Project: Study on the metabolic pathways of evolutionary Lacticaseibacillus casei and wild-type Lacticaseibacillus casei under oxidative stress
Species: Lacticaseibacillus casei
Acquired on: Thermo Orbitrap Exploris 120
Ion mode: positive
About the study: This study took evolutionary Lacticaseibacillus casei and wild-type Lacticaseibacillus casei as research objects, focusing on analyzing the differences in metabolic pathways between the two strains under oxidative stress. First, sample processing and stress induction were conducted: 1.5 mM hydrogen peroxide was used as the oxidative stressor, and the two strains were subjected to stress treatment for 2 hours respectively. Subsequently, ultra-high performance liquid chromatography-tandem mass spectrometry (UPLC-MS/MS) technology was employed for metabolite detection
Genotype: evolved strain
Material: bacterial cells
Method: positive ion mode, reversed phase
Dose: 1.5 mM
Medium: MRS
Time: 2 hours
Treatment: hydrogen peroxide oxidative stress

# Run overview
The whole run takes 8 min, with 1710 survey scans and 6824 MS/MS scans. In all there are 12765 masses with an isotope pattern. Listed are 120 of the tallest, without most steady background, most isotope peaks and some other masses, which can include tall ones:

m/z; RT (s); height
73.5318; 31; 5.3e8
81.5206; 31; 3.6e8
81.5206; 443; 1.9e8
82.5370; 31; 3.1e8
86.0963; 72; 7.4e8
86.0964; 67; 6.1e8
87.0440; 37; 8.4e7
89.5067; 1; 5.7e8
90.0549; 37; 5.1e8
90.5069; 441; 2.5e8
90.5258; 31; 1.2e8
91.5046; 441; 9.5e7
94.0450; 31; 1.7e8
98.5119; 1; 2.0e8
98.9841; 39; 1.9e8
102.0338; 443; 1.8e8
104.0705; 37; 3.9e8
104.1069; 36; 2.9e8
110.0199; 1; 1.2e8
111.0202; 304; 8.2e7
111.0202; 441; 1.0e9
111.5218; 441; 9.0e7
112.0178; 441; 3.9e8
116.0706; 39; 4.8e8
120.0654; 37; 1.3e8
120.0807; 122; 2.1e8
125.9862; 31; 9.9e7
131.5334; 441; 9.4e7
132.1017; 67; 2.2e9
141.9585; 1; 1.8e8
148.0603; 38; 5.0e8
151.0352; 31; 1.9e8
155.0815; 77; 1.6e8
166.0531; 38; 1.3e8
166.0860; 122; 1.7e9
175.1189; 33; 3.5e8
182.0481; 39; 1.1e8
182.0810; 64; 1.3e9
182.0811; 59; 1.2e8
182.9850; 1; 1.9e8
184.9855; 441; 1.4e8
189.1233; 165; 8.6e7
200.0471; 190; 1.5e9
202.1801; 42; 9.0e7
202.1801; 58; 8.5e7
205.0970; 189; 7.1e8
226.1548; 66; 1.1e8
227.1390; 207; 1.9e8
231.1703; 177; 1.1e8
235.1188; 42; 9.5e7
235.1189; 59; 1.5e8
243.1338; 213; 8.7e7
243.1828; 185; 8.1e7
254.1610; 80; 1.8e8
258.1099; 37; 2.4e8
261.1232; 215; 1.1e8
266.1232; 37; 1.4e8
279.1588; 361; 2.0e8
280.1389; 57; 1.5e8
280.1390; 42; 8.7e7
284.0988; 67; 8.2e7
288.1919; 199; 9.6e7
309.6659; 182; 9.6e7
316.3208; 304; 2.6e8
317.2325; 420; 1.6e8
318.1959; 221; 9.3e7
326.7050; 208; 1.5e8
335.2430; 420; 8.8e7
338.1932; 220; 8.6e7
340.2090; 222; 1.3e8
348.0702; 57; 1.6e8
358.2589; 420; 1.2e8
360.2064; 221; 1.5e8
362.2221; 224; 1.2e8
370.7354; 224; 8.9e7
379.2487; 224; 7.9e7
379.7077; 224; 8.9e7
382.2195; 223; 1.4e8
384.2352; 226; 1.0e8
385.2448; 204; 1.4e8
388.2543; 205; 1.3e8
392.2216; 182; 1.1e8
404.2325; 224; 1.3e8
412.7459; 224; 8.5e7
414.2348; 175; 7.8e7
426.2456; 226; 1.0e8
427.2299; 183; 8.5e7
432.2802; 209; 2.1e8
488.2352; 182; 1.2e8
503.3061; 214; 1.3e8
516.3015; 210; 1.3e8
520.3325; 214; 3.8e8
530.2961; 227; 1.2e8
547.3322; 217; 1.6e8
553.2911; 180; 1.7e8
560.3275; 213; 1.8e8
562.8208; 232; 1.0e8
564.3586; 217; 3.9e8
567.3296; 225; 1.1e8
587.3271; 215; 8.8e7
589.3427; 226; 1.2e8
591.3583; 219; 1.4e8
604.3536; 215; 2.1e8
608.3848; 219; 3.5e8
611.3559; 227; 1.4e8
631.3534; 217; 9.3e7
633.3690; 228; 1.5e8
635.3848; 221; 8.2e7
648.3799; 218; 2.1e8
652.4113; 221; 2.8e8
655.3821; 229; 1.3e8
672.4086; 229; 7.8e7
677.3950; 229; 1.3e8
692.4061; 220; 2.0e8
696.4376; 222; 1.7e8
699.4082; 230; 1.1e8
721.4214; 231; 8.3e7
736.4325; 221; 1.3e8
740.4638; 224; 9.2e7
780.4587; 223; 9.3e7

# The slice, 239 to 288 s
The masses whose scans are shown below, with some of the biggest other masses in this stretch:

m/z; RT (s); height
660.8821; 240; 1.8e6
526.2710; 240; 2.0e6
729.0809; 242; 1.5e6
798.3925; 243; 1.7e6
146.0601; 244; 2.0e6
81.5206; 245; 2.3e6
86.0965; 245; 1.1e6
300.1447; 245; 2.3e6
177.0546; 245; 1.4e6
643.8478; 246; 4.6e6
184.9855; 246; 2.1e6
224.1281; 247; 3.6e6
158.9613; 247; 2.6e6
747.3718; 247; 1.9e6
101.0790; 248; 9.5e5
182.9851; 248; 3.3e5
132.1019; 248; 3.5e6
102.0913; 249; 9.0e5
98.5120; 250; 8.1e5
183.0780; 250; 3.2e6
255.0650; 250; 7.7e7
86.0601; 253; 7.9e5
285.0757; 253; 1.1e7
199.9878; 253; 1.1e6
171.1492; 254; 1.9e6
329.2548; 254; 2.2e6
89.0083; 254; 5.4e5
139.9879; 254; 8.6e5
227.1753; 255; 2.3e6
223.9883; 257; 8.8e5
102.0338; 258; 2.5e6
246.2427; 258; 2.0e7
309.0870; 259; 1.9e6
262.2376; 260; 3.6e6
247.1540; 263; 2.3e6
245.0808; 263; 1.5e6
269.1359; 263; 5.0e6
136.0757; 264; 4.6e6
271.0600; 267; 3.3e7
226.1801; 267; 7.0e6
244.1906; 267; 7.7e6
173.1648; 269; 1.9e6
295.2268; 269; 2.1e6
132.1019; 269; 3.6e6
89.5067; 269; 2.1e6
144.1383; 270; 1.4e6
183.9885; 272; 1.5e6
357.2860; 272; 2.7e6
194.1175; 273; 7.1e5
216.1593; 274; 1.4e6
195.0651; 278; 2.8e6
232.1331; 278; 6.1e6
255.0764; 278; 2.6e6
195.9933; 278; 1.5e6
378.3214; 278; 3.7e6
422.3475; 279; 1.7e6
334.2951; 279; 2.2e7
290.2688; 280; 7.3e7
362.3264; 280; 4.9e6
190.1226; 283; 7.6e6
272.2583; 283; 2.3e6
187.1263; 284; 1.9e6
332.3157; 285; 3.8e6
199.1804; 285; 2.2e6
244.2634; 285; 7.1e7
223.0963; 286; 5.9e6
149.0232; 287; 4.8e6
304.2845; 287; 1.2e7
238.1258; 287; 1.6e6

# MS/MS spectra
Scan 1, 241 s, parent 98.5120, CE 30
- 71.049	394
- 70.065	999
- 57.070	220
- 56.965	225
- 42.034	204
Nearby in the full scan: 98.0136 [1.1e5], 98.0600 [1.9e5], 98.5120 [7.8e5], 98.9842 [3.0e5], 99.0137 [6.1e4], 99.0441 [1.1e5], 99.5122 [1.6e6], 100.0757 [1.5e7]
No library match. No formula scored well. The spectrum may be mixed.

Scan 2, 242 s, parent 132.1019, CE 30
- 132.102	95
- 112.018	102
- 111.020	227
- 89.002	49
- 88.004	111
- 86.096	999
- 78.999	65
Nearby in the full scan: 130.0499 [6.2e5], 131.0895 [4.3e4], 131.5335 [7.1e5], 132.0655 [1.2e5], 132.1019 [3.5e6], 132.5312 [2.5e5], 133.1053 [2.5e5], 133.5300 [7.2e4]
Likely formula C6H13NO2 ([M+H]+, ion C6H14NO2+). Confidence 0.93. Class: Carboxylic acids and derivatives. A better scan would help confirm this.
Assigned peaks: 132.102: C6H14NO2+ precursor; 86.096: C5H12N+ (CH2O2 lost)
Chance of each structure for C6H13NO2 [M+H]+: Leucine, CC(C)CC(N)C(=O)O (12%); Isoleucine, CCC(C)C(N)C(=O)O (6%); Norleucine, CCCCC(N)C(=O)O (4%); not listed (78%)

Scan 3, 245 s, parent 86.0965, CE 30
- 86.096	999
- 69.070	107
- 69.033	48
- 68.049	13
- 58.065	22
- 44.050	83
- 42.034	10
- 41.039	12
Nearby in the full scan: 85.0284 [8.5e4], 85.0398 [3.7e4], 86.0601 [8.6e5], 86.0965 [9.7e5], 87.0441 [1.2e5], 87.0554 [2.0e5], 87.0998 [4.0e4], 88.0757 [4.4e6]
Likely formula C5H11N ([M+H]+, ion C5H12N+). Confidence 0.77.
Assigned peaks: 86.096: C5H12N+ precursor; 69.070: C5H9+ (NH3 lost); 58.065: C3H8N+ (C2H4 lost); 44.050: C2H6N+ (C3H6 lost); 42.034: C2H4N+ (C3H8 lost); 41.039: C3H5+ (C2H7N lost)

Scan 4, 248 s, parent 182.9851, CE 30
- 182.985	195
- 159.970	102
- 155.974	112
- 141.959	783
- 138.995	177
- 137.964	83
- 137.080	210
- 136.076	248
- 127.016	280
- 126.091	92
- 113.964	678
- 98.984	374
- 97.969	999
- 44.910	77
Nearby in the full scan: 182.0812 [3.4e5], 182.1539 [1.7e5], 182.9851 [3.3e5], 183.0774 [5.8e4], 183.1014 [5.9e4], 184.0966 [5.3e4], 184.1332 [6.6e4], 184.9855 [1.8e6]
Likely inorganic or metal-containing ion. Confidence 0.80.

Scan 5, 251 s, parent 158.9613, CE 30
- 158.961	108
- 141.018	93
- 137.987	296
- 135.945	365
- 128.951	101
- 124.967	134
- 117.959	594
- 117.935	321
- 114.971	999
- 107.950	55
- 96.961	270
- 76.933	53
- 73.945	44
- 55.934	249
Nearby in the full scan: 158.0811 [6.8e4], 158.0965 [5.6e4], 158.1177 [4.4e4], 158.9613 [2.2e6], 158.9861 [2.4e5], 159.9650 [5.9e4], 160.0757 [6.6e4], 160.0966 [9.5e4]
Likely salt cluster ion. Confidence 0.80.

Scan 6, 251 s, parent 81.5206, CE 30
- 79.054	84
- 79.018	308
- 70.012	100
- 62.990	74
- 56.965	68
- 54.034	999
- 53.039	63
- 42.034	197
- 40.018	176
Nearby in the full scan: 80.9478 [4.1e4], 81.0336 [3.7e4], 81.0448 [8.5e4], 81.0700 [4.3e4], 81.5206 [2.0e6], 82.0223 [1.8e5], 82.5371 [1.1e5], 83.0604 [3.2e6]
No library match. No formula scored well.

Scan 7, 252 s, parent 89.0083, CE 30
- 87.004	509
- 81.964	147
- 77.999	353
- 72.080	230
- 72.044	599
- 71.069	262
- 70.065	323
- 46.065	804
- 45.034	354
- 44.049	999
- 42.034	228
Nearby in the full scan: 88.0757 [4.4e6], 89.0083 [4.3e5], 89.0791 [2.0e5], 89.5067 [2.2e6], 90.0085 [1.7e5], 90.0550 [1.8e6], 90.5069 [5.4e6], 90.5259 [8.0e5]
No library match. No formula scored well. The spectrum may be mixed.

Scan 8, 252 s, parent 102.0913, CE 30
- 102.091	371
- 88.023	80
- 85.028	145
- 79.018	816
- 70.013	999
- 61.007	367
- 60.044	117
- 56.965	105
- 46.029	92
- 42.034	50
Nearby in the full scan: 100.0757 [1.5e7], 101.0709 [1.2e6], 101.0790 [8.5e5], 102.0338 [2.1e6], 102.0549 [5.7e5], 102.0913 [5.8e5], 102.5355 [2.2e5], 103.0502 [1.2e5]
Best ion formula, uncertain: C5H12NO+. Some main peaks are unassigned, so the spectrum may be mixed. The spectrum may be mixed.

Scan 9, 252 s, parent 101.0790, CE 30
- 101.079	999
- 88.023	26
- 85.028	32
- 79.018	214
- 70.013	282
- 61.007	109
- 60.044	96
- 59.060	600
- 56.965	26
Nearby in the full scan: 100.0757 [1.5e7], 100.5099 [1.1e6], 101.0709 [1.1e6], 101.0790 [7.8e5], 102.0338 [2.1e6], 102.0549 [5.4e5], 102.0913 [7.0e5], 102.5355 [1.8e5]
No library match. No formula scored well. The spectrum may be mixed.

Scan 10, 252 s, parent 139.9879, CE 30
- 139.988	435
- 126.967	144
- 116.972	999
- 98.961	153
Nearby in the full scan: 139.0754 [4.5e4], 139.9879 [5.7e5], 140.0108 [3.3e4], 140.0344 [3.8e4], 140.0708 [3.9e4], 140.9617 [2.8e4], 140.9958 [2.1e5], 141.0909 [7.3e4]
Likely inorganic or metal-containing ion. Confidence 0.80.

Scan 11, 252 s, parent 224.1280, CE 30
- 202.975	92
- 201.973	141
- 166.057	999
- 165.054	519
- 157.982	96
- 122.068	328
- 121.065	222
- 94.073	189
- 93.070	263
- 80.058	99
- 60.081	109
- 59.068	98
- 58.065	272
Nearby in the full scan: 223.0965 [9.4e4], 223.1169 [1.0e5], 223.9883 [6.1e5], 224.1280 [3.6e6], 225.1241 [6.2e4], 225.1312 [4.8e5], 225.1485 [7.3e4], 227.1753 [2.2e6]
Best ion formula, uncertain: C12H18NO3+. Some main peaks are unassigned, so the spectrum may be mixed.

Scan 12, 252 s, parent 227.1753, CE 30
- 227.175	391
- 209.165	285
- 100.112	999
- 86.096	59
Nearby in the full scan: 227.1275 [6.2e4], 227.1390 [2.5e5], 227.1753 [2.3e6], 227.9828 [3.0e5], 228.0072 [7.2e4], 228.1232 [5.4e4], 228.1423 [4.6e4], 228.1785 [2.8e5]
[M+H]+ of C12H22N2O2; best candidate, uncertain: 1,8-diazacyclotetradecane-2,7-dione, O=C1CCCCC(=O)NCCCCCCN1. Confidence 0.53.
Assigned peaks: 227.175: C12H23N2O2+ precursor; 209.165: C12H21N2O+ (H2O lost); 100.112: C6H14N+ (C6H9NO2 lost); 86.096: C5H12N+ (C7H11NO2 lost)
Chance of each structure for C12H22N2O2 [M+H]+: 1,8-diazacyclotetradecane-2,7-dione, O=C1CCCCC(=O)NCCCCCCN1 (53%); not listed (47%)

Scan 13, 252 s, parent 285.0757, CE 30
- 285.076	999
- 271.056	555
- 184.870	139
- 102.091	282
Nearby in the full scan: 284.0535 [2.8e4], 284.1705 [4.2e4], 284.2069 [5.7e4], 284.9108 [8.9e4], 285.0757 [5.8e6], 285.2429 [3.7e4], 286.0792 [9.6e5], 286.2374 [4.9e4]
Best ion formula, uncertain: C16H13O5+.

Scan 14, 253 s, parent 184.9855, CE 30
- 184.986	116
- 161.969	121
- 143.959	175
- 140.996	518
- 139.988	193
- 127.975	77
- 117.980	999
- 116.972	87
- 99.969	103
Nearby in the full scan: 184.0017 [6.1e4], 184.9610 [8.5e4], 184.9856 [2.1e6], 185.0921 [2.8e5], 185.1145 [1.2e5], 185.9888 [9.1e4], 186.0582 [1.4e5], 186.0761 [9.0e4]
Likely inorganic or metal-containing ion. Confidence 0.80.

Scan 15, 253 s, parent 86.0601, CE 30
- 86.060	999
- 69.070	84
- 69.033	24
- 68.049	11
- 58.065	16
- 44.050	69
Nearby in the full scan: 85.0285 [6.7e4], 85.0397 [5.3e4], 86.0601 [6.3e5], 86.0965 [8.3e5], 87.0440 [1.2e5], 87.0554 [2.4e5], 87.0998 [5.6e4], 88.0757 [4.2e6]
Likely formula C4H7NO ([M+H]+, ion C4H8NO+). Confidence 0.98. The spectrum may be mixed.
Assigned peaks: 86.060: C4H8NO+ precursor; 69.033: C4H5O+ (NH3 lost); 68.049: C4H6N+ (H2O lost); 58.065: C3H8N+ (CO lost); 44.050: C2H6N+ (C2H2O lost)

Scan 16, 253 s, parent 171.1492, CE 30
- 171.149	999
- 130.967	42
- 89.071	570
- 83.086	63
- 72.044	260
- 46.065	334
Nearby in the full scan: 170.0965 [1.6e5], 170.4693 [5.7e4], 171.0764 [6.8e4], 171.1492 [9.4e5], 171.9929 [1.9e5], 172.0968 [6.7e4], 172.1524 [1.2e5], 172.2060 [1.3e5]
Likely 3-Cyclohexyl-1,1-dimethylurea, CN(C)C(=O)NC1CCCCC1 (C9H18N2O, [M+H]+). Confidence 0.89. Class: Organic carbonic acids and derivatives.
Assigned peaks: 171.149: C9H19N2O+ precursor; 89.071: C3H9N2O+ (C6H10 lost); 83.086: C6H11+ (piece *C1CCCCC1); 72.044: C3H6NO+ (C6H13N lost); 46.065: C2H8N+ (C7H11NO lost)
Chance of each structure for C9H18N2O [M+H]+: 3-Cyclohexyl-1,1-dimethylurea, CN(C)C(=O)NC1CCCCC1 (89%); not listed (11%)

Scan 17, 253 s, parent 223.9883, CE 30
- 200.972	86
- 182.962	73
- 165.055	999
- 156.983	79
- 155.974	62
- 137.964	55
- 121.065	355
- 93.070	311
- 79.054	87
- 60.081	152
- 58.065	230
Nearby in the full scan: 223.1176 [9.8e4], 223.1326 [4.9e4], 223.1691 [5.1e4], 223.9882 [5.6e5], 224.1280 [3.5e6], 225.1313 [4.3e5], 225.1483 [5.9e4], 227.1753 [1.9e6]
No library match. No formula scored well. The spectrum may be mixed.

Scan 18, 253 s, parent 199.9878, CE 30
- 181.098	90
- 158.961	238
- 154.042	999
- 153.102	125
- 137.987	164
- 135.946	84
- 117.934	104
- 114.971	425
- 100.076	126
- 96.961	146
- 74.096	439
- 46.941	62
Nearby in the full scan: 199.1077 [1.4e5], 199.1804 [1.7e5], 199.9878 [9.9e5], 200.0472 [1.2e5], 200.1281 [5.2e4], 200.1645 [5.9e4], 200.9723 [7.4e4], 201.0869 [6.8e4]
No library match. No formula scored well.

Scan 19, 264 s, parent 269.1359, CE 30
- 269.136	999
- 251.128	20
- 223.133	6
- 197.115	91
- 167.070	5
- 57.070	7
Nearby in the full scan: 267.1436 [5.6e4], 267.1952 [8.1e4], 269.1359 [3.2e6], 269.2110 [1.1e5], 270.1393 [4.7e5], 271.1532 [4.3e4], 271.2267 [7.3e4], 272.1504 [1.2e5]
Best ion formula, uncertain: C12H22NaO5+. Confidence 0.68.
Assigned peaks: 269.136: C12H22NaO5+ precursor; 197.115: C9H18NaO3+ (C3H4O2 lost); 167.070: C9H11O3+; 57.070: C4H9+

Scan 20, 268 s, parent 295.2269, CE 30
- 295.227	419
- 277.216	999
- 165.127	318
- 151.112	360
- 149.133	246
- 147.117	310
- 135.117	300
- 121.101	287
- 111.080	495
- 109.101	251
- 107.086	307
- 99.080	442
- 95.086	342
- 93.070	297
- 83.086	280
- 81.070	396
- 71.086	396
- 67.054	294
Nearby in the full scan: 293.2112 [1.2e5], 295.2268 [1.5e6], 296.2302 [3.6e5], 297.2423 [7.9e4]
Likely formula C18H30O3 ([M+H]+, ion C18H31O3+). Confidence 0.96. Class: Fatty Acyls.
Assigned peaks: 295.227: C18H31O3+ precursor; 277.216: C18H29O2+ (H2O lost); 165.127: C11H17O+ (C7H14O2 lost); 151.112: C10H15O+ (C8H16O2 lost); 149.133: C11H17+ (C7H14O3 lost); 147.117: C11H15+ (C7H16O3 lost); 135.117: C10H15+ (C8H16O3 lost); 121.101: C9H13+ (C9H18O3 lost); 111.080: C7H11O+ (C11H20O2 lost); 109.101: C8H13+ (C10H18O3 lost); 107.086: C8H11+ (C10H20O3 lost); 99.080: C6H11O+ (C12H20O2 lost); 95.086: C7H11+; 93.070: C7H9+; 83.086: C6H11+; 81.070: C6H9+; 71.086: C5H11+; 67.054: C5H7+

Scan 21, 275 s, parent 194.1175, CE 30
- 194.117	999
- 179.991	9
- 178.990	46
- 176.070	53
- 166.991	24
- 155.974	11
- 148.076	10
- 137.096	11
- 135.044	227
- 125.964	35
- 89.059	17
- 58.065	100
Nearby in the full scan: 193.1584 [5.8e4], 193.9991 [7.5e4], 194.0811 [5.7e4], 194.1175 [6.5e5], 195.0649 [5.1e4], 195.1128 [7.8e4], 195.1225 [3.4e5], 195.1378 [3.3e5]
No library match. No formula scored well. Mass differences fit C3H9N to 135.044. By mass alone: 89.059 C4H9O2+, 58.065 C3H8N+.

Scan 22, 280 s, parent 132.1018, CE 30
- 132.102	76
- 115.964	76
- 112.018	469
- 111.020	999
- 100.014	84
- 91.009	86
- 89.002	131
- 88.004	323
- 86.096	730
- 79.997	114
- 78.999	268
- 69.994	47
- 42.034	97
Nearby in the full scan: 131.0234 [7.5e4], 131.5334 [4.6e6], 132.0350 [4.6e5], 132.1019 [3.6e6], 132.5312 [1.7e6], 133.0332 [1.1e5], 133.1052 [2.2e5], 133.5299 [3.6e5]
The ion is C6H14NO2+. Some main peaks are unassigned, so the spectrum may be mixed. The spectrum may be mixed.

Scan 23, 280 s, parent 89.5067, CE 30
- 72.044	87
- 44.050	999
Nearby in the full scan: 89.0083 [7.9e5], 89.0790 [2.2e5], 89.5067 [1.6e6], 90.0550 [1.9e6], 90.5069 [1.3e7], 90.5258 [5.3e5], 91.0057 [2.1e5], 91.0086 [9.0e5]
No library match. No formula scored well. The spectrum may be mixed.

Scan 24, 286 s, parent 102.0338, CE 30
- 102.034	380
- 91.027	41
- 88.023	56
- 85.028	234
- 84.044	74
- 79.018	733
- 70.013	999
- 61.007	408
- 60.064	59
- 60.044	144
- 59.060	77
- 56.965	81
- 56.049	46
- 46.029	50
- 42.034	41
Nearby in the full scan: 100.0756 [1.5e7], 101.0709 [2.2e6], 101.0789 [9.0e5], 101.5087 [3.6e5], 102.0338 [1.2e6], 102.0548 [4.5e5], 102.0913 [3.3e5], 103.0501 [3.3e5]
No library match. No formula scored well. The spectrum may be mixed.

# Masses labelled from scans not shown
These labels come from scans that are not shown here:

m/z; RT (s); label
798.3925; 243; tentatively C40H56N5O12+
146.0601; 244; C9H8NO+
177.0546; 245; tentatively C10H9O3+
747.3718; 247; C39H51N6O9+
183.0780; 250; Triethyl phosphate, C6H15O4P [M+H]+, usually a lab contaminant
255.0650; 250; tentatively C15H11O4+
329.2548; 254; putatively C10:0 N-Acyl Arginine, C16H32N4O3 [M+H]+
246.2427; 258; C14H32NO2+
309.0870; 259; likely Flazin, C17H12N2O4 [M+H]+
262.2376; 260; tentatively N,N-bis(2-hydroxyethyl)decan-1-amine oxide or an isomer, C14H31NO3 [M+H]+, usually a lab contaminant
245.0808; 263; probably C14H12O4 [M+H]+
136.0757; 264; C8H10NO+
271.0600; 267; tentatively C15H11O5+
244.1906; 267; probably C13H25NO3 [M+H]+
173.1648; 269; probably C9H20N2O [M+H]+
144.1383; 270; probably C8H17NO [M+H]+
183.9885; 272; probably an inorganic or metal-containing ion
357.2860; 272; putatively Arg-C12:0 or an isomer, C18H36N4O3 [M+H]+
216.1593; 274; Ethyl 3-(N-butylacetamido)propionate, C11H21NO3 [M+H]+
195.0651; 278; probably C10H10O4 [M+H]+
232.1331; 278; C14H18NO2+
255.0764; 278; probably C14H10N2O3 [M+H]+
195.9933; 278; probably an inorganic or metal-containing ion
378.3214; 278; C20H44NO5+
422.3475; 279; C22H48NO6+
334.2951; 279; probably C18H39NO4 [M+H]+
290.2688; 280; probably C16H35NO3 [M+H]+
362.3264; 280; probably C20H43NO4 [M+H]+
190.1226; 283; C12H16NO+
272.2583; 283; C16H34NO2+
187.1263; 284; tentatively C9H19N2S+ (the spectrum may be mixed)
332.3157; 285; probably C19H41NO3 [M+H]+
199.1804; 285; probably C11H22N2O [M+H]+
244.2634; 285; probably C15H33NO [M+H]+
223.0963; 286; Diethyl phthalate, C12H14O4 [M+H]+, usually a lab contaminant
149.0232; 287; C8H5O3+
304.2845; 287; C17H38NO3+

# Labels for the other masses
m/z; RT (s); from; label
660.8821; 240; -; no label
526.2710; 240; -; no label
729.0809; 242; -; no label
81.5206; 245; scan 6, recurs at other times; no label (perhaps background, or a peak's tail)
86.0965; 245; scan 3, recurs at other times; probably C5H11N [M+H]+ (perhaps background, or a peak's tail)
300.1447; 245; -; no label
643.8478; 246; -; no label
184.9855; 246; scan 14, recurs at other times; probably an inorganic or metal-containing ion (perhaps background, or a peak's tail)
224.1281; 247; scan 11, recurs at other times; tentatively C12H18NO3+ (the spectrum may be mixed) (perhaps background, or a peak's tail)
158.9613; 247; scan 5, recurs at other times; probably a salt cluster ion (perhaps background, or a peak's tail)
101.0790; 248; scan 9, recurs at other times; no label (perhaps background, or a peak's tail)
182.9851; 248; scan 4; probably an inorganic or metal-containing ion
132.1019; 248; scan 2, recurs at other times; probably C6H13NO2 [M+H]+ (perhaps background, or a peak's tail)
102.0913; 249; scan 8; tentatively C5H12NO+ (the spectrum may be mixed)
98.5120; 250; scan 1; no label
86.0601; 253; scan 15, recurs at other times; probably C4H7NO [M+H]+ (the spectrum may be mixed) (perhaps background, or a peak's tail)
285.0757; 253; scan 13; tentatively C16H13O5+
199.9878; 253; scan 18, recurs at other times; no label (perhaps background, or a peak's tail)
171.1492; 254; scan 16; likely 3-Cyclohexyl-1,1-dimethylurea, C9H18N2O [M+H]+
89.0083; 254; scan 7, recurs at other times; no label (perhaps background, or a peak's tail)
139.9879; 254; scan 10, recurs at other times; probably an inorganic or metal-containing ion (perhaps background, or a peak's tail)
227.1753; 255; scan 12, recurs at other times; tentatively 1,8-diazacyclotetradecane-2,7-dione, C12H22N2O2 [M+H]+, usually a lab contaminant (perhaps background, or a peak's tail)
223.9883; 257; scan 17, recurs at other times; no label (perhaps background, or a peak's tail)
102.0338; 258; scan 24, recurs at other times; no label (perhaps background, or a peak's tail)
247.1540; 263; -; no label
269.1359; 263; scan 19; tentatively C12H22NaO5+
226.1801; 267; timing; probably [M+H-H2O]+ of the molecule that gives 244.1906 (C13H25NO3)
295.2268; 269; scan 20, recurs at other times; probably C18H30O3 [M+H]+ (perhaps background, or a peak's tail)
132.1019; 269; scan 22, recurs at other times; probably C6H14NO2+ (the spectrum may be mixed) (perhaps background, or a peak's tail)
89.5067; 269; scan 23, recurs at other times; no label (perhaps background, or a peak's tail)
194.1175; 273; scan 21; no label
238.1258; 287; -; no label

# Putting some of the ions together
- At 267 s, 2 masses probably come from one molecule, C13H25NO3: 244.1906 [M+H]+ and 226.1801 [M+H-H2O]+.